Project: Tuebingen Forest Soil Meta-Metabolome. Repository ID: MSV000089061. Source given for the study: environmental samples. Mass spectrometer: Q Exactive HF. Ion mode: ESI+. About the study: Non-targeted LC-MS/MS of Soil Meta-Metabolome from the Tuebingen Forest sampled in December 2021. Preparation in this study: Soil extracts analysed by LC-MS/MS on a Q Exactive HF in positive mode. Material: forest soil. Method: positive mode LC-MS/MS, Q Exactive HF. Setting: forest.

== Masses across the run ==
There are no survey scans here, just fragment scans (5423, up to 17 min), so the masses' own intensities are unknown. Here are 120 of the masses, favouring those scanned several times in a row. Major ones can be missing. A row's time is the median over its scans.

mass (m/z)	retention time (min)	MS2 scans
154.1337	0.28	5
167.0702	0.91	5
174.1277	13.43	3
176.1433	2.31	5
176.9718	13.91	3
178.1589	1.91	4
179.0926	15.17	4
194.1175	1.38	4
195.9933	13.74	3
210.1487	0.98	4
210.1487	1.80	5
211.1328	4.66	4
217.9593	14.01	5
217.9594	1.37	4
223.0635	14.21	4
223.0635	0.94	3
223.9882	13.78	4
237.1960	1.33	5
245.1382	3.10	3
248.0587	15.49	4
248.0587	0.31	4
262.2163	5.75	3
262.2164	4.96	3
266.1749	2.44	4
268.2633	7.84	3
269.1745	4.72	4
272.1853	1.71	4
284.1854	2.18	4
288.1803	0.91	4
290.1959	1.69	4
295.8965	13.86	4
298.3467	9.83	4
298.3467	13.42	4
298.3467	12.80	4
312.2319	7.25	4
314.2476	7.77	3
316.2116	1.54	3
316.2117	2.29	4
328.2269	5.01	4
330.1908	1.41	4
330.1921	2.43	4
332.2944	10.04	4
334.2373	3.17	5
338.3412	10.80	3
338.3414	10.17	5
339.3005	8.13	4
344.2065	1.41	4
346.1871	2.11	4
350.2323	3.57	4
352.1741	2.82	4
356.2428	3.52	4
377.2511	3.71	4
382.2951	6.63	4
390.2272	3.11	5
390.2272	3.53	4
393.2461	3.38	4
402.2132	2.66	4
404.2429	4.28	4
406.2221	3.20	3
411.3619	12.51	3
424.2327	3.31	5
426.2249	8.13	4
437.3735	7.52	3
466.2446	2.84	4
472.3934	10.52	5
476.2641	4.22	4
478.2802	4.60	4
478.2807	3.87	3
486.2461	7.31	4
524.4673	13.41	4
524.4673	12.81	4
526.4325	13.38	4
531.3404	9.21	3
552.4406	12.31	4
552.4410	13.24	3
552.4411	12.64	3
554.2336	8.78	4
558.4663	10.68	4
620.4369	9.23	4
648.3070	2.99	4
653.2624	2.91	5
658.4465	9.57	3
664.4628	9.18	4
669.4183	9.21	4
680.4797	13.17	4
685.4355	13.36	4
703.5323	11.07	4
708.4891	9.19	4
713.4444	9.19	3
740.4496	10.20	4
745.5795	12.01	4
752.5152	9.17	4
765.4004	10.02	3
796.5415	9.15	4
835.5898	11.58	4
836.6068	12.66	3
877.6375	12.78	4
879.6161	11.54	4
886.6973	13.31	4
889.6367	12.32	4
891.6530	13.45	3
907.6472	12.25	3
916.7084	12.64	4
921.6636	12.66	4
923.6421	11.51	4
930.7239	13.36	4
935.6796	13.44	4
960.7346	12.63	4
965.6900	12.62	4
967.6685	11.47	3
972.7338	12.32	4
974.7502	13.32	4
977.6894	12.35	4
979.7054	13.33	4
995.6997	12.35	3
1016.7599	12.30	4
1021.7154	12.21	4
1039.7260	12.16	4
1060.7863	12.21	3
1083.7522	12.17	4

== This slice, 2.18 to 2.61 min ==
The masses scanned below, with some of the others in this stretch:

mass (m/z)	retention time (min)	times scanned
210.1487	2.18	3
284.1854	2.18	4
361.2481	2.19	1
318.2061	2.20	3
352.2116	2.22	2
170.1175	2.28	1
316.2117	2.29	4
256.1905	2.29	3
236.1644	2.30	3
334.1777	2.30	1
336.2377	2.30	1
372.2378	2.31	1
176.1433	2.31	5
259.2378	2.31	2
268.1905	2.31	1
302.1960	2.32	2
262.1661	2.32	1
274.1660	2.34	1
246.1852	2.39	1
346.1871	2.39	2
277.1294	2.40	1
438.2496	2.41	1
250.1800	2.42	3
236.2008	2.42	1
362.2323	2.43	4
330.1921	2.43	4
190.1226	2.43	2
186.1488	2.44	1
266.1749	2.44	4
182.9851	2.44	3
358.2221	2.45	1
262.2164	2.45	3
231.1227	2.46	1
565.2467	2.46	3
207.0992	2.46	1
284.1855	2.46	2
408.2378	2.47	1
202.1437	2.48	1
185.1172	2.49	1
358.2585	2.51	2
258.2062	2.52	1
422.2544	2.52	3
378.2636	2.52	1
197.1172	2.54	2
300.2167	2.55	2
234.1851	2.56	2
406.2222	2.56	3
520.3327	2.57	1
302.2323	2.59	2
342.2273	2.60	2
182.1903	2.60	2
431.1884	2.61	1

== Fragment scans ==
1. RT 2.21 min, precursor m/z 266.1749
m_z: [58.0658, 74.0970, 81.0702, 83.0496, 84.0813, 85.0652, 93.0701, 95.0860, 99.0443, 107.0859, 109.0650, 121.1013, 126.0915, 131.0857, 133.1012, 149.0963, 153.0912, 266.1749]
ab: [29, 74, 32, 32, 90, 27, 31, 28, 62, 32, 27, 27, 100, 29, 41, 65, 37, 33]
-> The ion is C15H24NO3+.
Peak formulas, by exact mass: 81.0702 C6H9+; 83.0496 C5H7O+; 85.0652 C5H9O+; 93.0701 C7H9+; 95.0860 C7H11+; 99.0443 C5H7O2+; 107.0859 C8H11+; 109.0650 C7H9O+; 149.0963 C10H13O+; 153.0912 C9H13O2+; 266.1749 precursor

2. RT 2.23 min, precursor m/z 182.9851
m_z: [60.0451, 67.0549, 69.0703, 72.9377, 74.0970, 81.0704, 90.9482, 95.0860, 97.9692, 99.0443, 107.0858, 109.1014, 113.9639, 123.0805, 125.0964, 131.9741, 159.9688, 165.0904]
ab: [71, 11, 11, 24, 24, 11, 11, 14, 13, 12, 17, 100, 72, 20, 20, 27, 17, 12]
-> Probably not a sample metabolite as such: iron adduct ion, FeC5H7N2O2+. This scan alone may not settle the call.

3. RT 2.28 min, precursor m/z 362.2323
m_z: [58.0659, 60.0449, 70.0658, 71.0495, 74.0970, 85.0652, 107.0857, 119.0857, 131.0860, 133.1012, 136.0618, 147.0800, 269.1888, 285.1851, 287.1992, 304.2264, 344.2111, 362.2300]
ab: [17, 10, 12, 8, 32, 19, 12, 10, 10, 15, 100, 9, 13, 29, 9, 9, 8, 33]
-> Best ion formula, uncertain: C21H32NO4+. This scan alone may not settle the call.
Candidates for C21H28O4 [M+NH4]+, with the chance of each: Formebolone, CC12C=C(C=O)C(=O)C=C1CCC1C2C(O)CC2(C)C1CCC2(C)O, p=7%; CC(=O)OCC12CCC(=O)CC1=CCC1C3CCC(=O)C3(C)CCC12, p=3%; not listed, p=90%
Peak formulas, by exact mass: 58.0659 C3H8N+; 60.0449 C2H6NO+; 70.0658 C4H8N+; 71.0495 C4H7O+; 74.0970 C4H12N+; 85.0652 C5H9O+; 107.0857 C8H11+; 119.0857 C9H11+; 147.0800 C10H11O+; 285.1851 C19H25O2+ loss of C2H7NO2; 362.2300 precursor

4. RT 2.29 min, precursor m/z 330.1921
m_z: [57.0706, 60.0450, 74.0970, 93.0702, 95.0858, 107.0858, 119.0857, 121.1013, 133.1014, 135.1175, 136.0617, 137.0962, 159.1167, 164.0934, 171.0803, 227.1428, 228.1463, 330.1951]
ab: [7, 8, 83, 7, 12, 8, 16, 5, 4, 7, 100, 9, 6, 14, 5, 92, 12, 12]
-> Tentative formulas, best first: C17H24N5O2+ 0.52. If right, neutral C17H23N5O2, [M+H]+. Assuming C17H24N5O2+: fragment formulas: 171.0803 C12H11O+, 164.0934 C7H10N5+, 137.0962 C9H13O+, 119.0857 C9H11+, 107.0858 C8H11+, 95.0858 C7H11+, 93.0702 C7H9+, 74.0970 C4H12N+, 60.0450 C2H6NO+, 57.0706 C4H9+.

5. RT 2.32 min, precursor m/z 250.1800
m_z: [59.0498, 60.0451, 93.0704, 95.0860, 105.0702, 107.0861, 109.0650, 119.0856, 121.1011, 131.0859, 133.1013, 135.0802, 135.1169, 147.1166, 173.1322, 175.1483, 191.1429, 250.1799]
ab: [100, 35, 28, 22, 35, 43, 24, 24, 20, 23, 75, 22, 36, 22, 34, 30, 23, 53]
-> The ion is C15H24NO2+.
Peak formulas, by exact mass: 59.0498 C3H7O+; 60.0451 C2H6NO+; 93.0704 C7H9+; 95.0860 C7H11+; 105.0702 C8H9+; 107.0861 C8H11+; 109.0650 C7H9O+; 119.0856 C9H11+; 135.0802 C9H11O+; 175.1483 C13H19+ loss of C2H5NO2; 191.1429 C13H19O+ loss of C2H5NO; 250.1799 precursor

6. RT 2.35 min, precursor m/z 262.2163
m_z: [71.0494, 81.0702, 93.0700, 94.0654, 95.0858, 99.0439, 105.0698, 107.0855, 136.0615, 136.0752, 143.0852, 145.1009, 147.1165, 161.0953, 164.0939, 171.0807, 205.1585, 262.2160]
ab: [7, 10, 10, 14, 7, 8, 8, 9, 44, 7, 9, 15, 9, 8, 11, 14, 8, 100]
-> Best ion formula, uncertain: C17H28NO+.
Peak formulas, by exact mass: 71.0494 C4H7O+; 81.0702 C6H9+; 93.0700 C7H9+; 94.0654 C6H8N+; 95.0858 C7H11+; 105.0698 C8H9+; 107.0855 C8H11+; 136.0752 C8H10NO+; 143.0852 C11H11+; 205.1585 C14H21O+ loss of C3H7N; 262.2160 precursor

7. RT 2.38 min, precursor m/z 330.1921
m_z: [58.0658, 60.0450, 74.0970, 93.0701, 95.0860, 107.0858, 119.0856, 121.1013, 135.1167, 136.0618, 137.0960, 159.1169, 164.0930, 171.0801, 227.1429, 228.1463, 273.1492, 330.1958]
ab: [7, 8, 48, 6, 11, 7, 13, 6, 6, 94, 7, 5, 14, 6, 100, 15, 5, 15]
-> Small ions: 164.0930 C7H10N5+, 137.0960 C9H13O+, 119.0856 C9H11+, 107.0858 C8H11+, 95.0860 C7H11+, 93.0701 C7H9+.

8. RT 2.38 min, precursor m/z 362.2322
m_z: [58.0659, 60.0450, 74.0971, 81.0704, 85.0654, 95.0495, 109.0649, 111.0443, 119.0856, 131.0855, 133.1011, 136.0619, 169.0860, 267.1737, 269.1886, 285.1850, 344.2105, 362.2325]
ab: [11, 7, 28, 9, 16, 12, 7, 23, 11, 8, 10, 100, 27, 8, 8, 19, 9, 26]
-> The ion is C21H32NO4+. This scan alone may not settle the call.
Peak formulas, by exact mass: 81.0704 C6H9+; 85.0654 C5H9O+; 95.0495 C6H7O+; 109.0649 C7H9O+; 111.0443 C6H7O2+; 119.0856 C9H11+; 169.0860 C9H13O3+; 285.1850 C19H25O2+ loss of C2H7NO2; 362.2325 precursor

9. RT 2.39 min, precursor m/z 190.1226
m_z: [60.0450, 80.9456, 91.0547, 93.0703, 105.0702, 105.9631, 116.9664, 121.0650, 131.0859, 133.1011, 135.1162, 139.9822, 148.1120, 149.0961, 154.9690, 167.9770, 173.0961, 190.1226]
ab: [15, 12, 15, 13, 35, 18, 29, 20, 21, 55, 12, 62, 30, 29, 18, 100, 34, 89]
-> The ion is C12H16NO+.
Peak formulas, by exact mass: 60.0450 C2H6NO+; 91.0547 C7H7+ loss of C5H9NO; 93.0703 C7H9+ loss of C5H7NO; 105.0702 C8H9+ loss of C4H7NO; 121.0650 C8H9O+ loss of C4H7N; 148.1120 C10H14N+ loss of C2H2O; 149.0961 C10H13O+ loss of C2H3N; 173.0961 C12H13O+ loss of NH3; 190.1226 precursor

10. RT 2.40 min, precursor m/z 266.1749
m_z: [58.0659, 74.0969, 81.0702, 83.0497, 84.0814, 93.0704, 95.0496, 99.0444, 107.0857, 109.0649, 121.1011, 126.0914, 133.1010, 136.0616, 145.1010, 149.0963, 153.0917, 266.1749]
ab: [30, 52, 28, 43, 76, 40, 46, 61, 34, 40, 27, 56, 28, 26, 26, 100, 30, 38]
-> The ion is C15H24NO3+.
Peak formulas, by exact mass: 81.0702 C6H9+; 83.0497 C5H7O+; 93.0704 C7H9+; 95.0496 C6H7O+; 99.0444 C5H7O2+; 107.0857 C8H11+; 109.0649 C7H9O+; 149.0963 C10H13O+; 153.0917 C9H13O2+; 266.1749 precursor

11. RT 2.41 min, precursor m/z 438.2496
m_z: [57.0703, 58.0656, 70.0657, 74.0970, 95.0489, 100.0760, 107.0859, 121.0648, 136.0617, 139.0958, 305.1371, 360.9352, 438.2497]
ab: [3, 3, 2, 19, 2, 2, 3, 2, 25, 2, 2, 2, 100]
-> Small ions: 121.0648 C8H9O+, 107.0859 C8H11+, 100.0760 C5H10NO+, 95.0489 C6H7O+, 70.0657 C4H8N+, 58.0656 C3H8N+, 57.0703 C4H9+.

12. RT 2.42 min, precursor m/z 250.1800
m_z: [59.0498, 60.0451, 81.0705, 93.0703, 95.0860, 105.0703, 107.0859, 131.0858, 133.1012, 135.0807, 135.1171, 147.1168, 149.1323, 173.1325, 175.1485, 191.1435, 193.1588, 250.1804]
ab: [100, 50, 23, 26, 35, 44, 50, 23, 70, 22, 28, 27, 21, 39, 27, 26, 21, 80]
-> The ion is C15H24NO2+.
Peak formulas, by exact mass: 59.0498 C3H7O+; 60.0451 C2H6NO+; 81.0705 C6H9+; 93.0703 C7H9+; 95.0860 C7H11+; 105.0703 C8H9+; 107.0859 C8H11+; 135.0807 C9H11O+; 149.1323 C11H17+; 175.1485 C13H19+ loss of C2H5NO2; 191.1435 C13H19O+ loss of C2H5NO; 193.1588 C13H21O+ loss of C2H3NO; 250.1804 precursor

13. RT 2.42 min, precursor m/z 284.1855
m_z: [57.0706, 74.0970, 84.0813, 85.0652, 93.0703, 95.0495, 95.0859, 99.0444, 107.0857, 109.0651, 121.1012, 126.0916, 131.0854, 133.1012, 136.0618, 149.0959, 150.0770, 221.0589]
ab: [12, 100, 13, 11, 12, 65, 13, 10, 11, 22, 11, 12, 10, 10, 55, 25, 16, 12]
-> The ion is C15H26NO4+.
Peak formulas, by exact mass: 57.0706 C4H9+; 85.0652 C5H9O+; 93.0703 C7H9+; 95.0495 C6H7O+; 95.0859 C7H11+; 99.0444 C5H7O2+; 107.0857 C8H11+; 109.0651 C7H9O+; 149.0959 C10H13O+; 150.0770 C5H12NO4+

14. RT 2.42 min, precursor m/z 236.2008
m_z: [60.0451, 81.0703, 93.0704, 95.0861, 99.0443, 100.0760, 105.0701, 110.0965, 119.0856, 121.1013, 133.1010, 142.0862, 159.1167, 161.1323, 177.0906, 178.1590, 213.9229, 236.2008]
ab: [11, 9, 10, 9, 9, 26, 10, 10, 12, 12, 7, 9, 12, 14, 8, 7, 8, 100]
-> Best ion formula, uncertain: C15H26NO+.
Peak formulas, by exact mass: 60.0451 C2H6NO+; 81.0703 C6H9+; 93.0704 C7H9+; 95.0861 C7H11+; 100.0760 C5H10NO+; 105.0701 C8H9+; 110.0965 C7H12N+; 119.0856 C9H11+; 161.1323 C12H17+ loss of C3H9NO; 178.1590 C12H20N+ loss of C3H6O; 236.2008 precursor

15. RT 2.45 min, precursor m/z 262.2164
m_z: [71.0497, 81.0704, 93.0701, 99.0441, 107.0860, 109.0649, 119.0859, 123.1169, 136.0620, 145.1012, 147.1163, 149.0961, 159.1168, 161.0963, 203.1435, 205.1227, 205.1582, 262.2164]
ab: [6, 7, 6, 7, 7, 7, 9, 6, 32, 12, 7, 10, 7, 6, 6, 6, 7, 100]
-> Best ion formula, uncertain: C17H28NO+.
Peak formulas, by exact mass: 71.0497 C4H7O+; 81.0704 C6H9+; 93.0701 C7H9+; 107.0860 C8H11+; 109.0649 C7H9O+; 119.0859 C9H11+; 149.0961 C10H13O+; 161.0963 C11H13O+; 203.1435 C14H19O+ loss of C3H9N; 205.1582 C14H21O+ loss of C3H7N; 262.2164 precursor

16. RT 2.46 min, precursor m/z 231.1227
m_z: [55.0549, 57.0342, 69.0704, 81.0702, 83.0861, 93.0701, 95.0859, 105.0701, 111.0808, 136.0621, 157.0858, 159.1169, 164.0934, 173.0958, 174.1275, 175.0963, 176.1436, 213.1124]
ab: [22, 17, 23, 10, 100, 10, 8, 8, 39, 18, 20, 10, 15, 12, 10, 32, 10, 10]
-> Ion C11H19O5+, likely [M+H]+ of C11H18O5; structure open.
Candidates for C11H18O5 [M+H]+, with the chance of each: 8-(oxiran-2-ylmethoxy)-8-oxooctanoic acid, O=C(O)CCCCCCC(=O)OCC1CO1, p=29%; not listed, p=71%
Peak formulas, by exact mass: 55.0549 C4H7+; 57.0342 C3H5O+; 69.0704 C5H9+; 81.0702 C6H9+; 83.0861 C6H11+; 93.0701 C7H9+; 95.0859 C7H11+; 105.0701 C8H9+; 111.0808 C7H11O+; 175.0963 C8H15O4+ loss of C3H4O; 213.1124 C11H17O4+ loss of H2O

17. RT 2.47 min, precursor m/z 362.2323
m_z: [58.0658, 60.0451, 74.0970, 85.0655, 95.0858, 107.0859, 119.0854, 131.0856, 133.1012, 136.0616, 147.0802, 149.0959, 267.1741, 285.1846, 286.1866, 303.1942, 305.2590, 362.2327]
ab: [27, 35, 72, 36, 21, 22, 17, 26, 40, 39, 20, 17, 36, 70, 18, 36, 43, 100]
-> The ion is C21H32NO4+. This scan alone may not settle the call.
Peak formulas, by exact mass: 85.0655 C5H9O+; 95.0858 C7H11+; 107.0859 C8H11+; 119.0854 C9H11+; 147.0802 C10H11O+; 149.0959 C10H13O+; 267.1741 C19H23O+; 285.1846 C19H25O2+ loss of C2H7NO2; 362.2327 precursor

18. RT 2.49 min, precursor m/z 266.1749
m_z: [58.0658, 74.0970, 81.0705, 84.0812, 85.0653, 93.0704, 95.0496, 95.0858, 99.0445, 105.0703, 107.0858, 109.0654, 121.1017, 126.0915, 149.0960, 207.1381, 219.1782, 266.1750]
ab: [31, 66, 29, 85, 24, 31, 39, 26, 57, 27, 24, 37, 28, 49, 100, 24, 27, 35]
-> The ion is C15H24NO3+.
Peak formulas, by exact mass: 81.0705 C6H9+; 85.0653 C5H9O+; 93.0704 C7H9+; 95.0496 C6H7O+; 95.0858 C7H11+; 99.0445 C5H7O2+; 105.0703 C8H9+; 107.0858 C8H11+; 109.0654 C7H9O+; 149.0960 C10H13O+; 207.1381 C13H19O2+ loss of C2H5NO; 266.1750 precursor

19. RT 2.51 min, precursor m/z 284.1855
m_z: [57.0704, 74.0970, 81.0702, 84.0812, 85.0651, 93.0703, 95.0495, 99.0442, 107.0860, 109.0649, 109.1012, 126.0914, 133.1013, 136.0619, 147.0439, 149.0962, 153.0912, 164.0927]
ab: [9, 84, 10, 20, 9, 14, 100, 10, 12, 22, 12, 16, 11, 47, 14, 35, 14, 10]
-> The ion is C15H26NO4+.
Peak formulas, by exact mass: 57.0704 C4H9+; 81.0702 C6H9+; 85.0651 C5H9O+; 93.0703 C7H9+; 95.0495 C6H7O+; 99.0442 C5H7O2+; 107.0860 C8H11+; 109.0649 C7H9O+; 109.1012 C8H13+; 147.0439 C9H7O2+; 149.0962 C10H13O+; 153.0912 C9H13O2+; 164.0927 C6H14NO4+

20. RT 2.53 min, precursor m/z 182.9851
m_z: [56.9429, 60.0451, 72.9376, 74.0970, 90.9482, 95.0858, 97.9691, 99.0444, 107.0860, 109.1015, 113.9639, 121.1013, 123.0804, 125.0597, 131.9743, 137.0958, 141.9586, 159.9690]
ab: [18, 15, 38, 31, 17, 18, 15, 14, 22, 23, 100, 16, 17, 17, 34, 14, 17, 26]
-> Likely inorganic or metal-containing ion. This scan alone may not settle the call.

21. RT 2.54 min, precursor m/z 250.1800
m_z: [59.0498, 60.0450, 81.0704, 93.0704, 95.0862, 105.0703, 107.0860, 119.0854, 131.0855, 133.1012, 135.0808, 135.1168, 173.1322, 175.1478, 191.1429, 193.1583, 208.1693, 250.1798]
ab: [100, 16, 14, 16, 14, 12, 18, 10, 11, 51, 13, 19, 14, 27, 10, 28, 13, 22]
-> The ion is C15H24NO2+.
Peak formulas, by exact mass: 59.0498 C3H7O+; 60.0450 C2H6NO+; 81.0704 C6H9+; 93.0704 C7H9+; 95.0862 C7H11+; 105.0703 C8H9+; 107.0860 C8H11+; 119.0854 C9H11+; 135.0808 C9H11O+; 175.1478 C13H19+ loss of C2H5NO2; 191.1429 C13H19O+ loss of C2H5NO; 193.1583 C13H21O+ loss of C2H3NO; 208.1693 C13H22NO+ loss of C2H2O; 250.1798 precursor

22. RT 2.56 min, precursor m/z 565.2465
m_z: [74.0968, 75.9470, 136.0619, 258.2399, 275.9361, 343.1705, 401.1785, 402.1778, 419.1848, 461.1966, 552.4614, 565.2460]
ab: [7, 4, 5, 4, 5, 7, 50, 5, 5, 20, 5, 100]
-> Small ions: 74.0968 C4H12N+.

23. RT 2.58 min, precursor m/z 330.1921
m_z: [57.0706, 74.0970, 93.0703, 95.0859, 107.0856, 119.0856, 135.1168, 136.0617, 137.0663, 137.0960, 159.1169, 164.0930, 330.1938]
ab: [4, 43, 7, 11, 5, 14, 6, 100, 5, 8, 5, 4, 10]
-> Small ions: 137.0960 C9H13O+, 119.0856 C9H11+, 107.0856 C8H11+, 95.0859 C7H11+, 93.0703 C7H9+, 74.0970 C4H12N+.

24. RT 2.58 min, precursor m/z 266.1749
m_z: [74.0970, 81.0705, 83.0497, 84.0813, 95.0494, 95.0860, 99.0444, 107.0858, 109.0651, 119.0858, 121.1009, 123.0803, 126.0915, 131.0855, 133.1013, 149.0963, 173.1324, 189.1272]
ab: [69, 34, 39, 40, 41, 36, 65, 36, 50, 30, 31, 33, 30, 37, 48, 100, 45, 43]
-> The ion is C15H24NO3+.
Peak formulas, by exact mass: 81.0705 C6H9+; 83.0497 C5H7O+; 95.0494 C6H7O+; 95.0860 C7H11+; 99.0444 C5H7O2+; 107.0858 C8H11+; 109.0651 C7H9O+; 119.0858 C9H11+; 123.0803 C8H11O+; 149.0963 C10H13O+; 189.1272 C13H17O+ loss of C2H7NO2

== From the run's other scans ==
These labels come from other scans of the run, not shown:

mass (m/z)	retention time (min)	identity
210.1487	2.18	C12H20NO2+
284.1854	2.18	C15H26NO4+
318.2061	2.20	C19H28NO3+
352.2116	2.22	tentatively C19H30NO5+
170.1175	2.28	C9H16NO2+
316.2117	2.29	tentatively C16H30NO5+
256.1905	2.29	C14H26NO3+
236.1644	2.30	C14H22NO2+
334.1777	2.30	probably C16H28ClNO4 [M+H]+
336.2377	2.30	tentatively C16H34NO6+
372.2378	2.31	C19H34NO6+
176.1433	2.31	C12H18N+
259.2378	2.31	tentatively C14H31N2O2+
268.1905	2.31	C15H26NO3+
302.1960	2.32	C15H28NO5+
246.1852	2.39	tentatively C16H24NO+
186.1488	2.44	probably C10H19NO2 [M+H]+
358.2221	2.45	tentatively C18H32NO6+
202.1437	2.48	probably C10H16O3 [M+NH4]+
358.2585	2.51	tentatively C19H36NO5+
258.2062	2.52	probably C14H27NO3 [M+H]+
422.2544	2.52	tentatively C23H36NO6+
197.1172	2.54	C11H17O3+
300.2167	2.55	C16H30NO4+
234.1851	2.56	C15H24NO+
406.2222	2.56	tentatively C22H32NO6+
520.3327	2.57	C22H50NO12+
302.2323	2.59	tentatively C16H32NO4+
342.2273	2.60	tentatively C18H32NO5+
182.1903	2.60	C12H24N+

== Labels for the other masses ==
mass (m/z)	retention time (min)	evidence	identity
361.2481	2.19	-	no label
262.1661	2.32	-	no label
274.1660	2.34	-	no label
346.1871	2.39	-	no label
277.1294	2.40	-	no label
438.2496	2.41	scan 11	no label
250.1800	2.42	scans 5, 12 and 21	C15H24NO2+
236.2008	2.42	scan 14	tentatively C15H26NO+
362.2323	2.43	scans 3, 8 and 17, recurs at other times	tentatively C21H32NO4+ (perhaps background, or a peak's tail)
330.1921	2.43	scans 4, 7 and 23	no label
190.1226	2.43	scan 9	C12H16NO+
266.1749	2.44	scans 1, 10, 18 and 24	C15H24NO3+
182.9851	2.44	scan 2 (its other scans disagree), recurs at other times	probably an iron adduct ion (perhaps background, or a peak's tail)
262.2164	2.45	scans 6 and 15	tentatively C17H28NO+
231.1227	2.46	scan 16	probably C11H18O5 [M+H]+
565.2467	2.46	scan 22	no label
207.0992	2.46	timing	probably [M+Na]+ of the molecule that gives 202.1437 (C10H16O3)
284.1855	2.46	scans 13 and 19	C15H26NO4+
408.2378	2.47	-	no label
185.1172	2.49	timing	probably [M+H]+ of the molecule that gives 202.1437 (C10H16O3)
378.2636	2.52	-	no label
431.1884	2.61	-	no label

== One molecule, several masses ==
- At 2.48 min, 3 masses probably come from one molecule, C10H16O3: 202.1437 [M+NH4]+, 185.1172 [M+H]+ and 207.0992 [M+Na]+.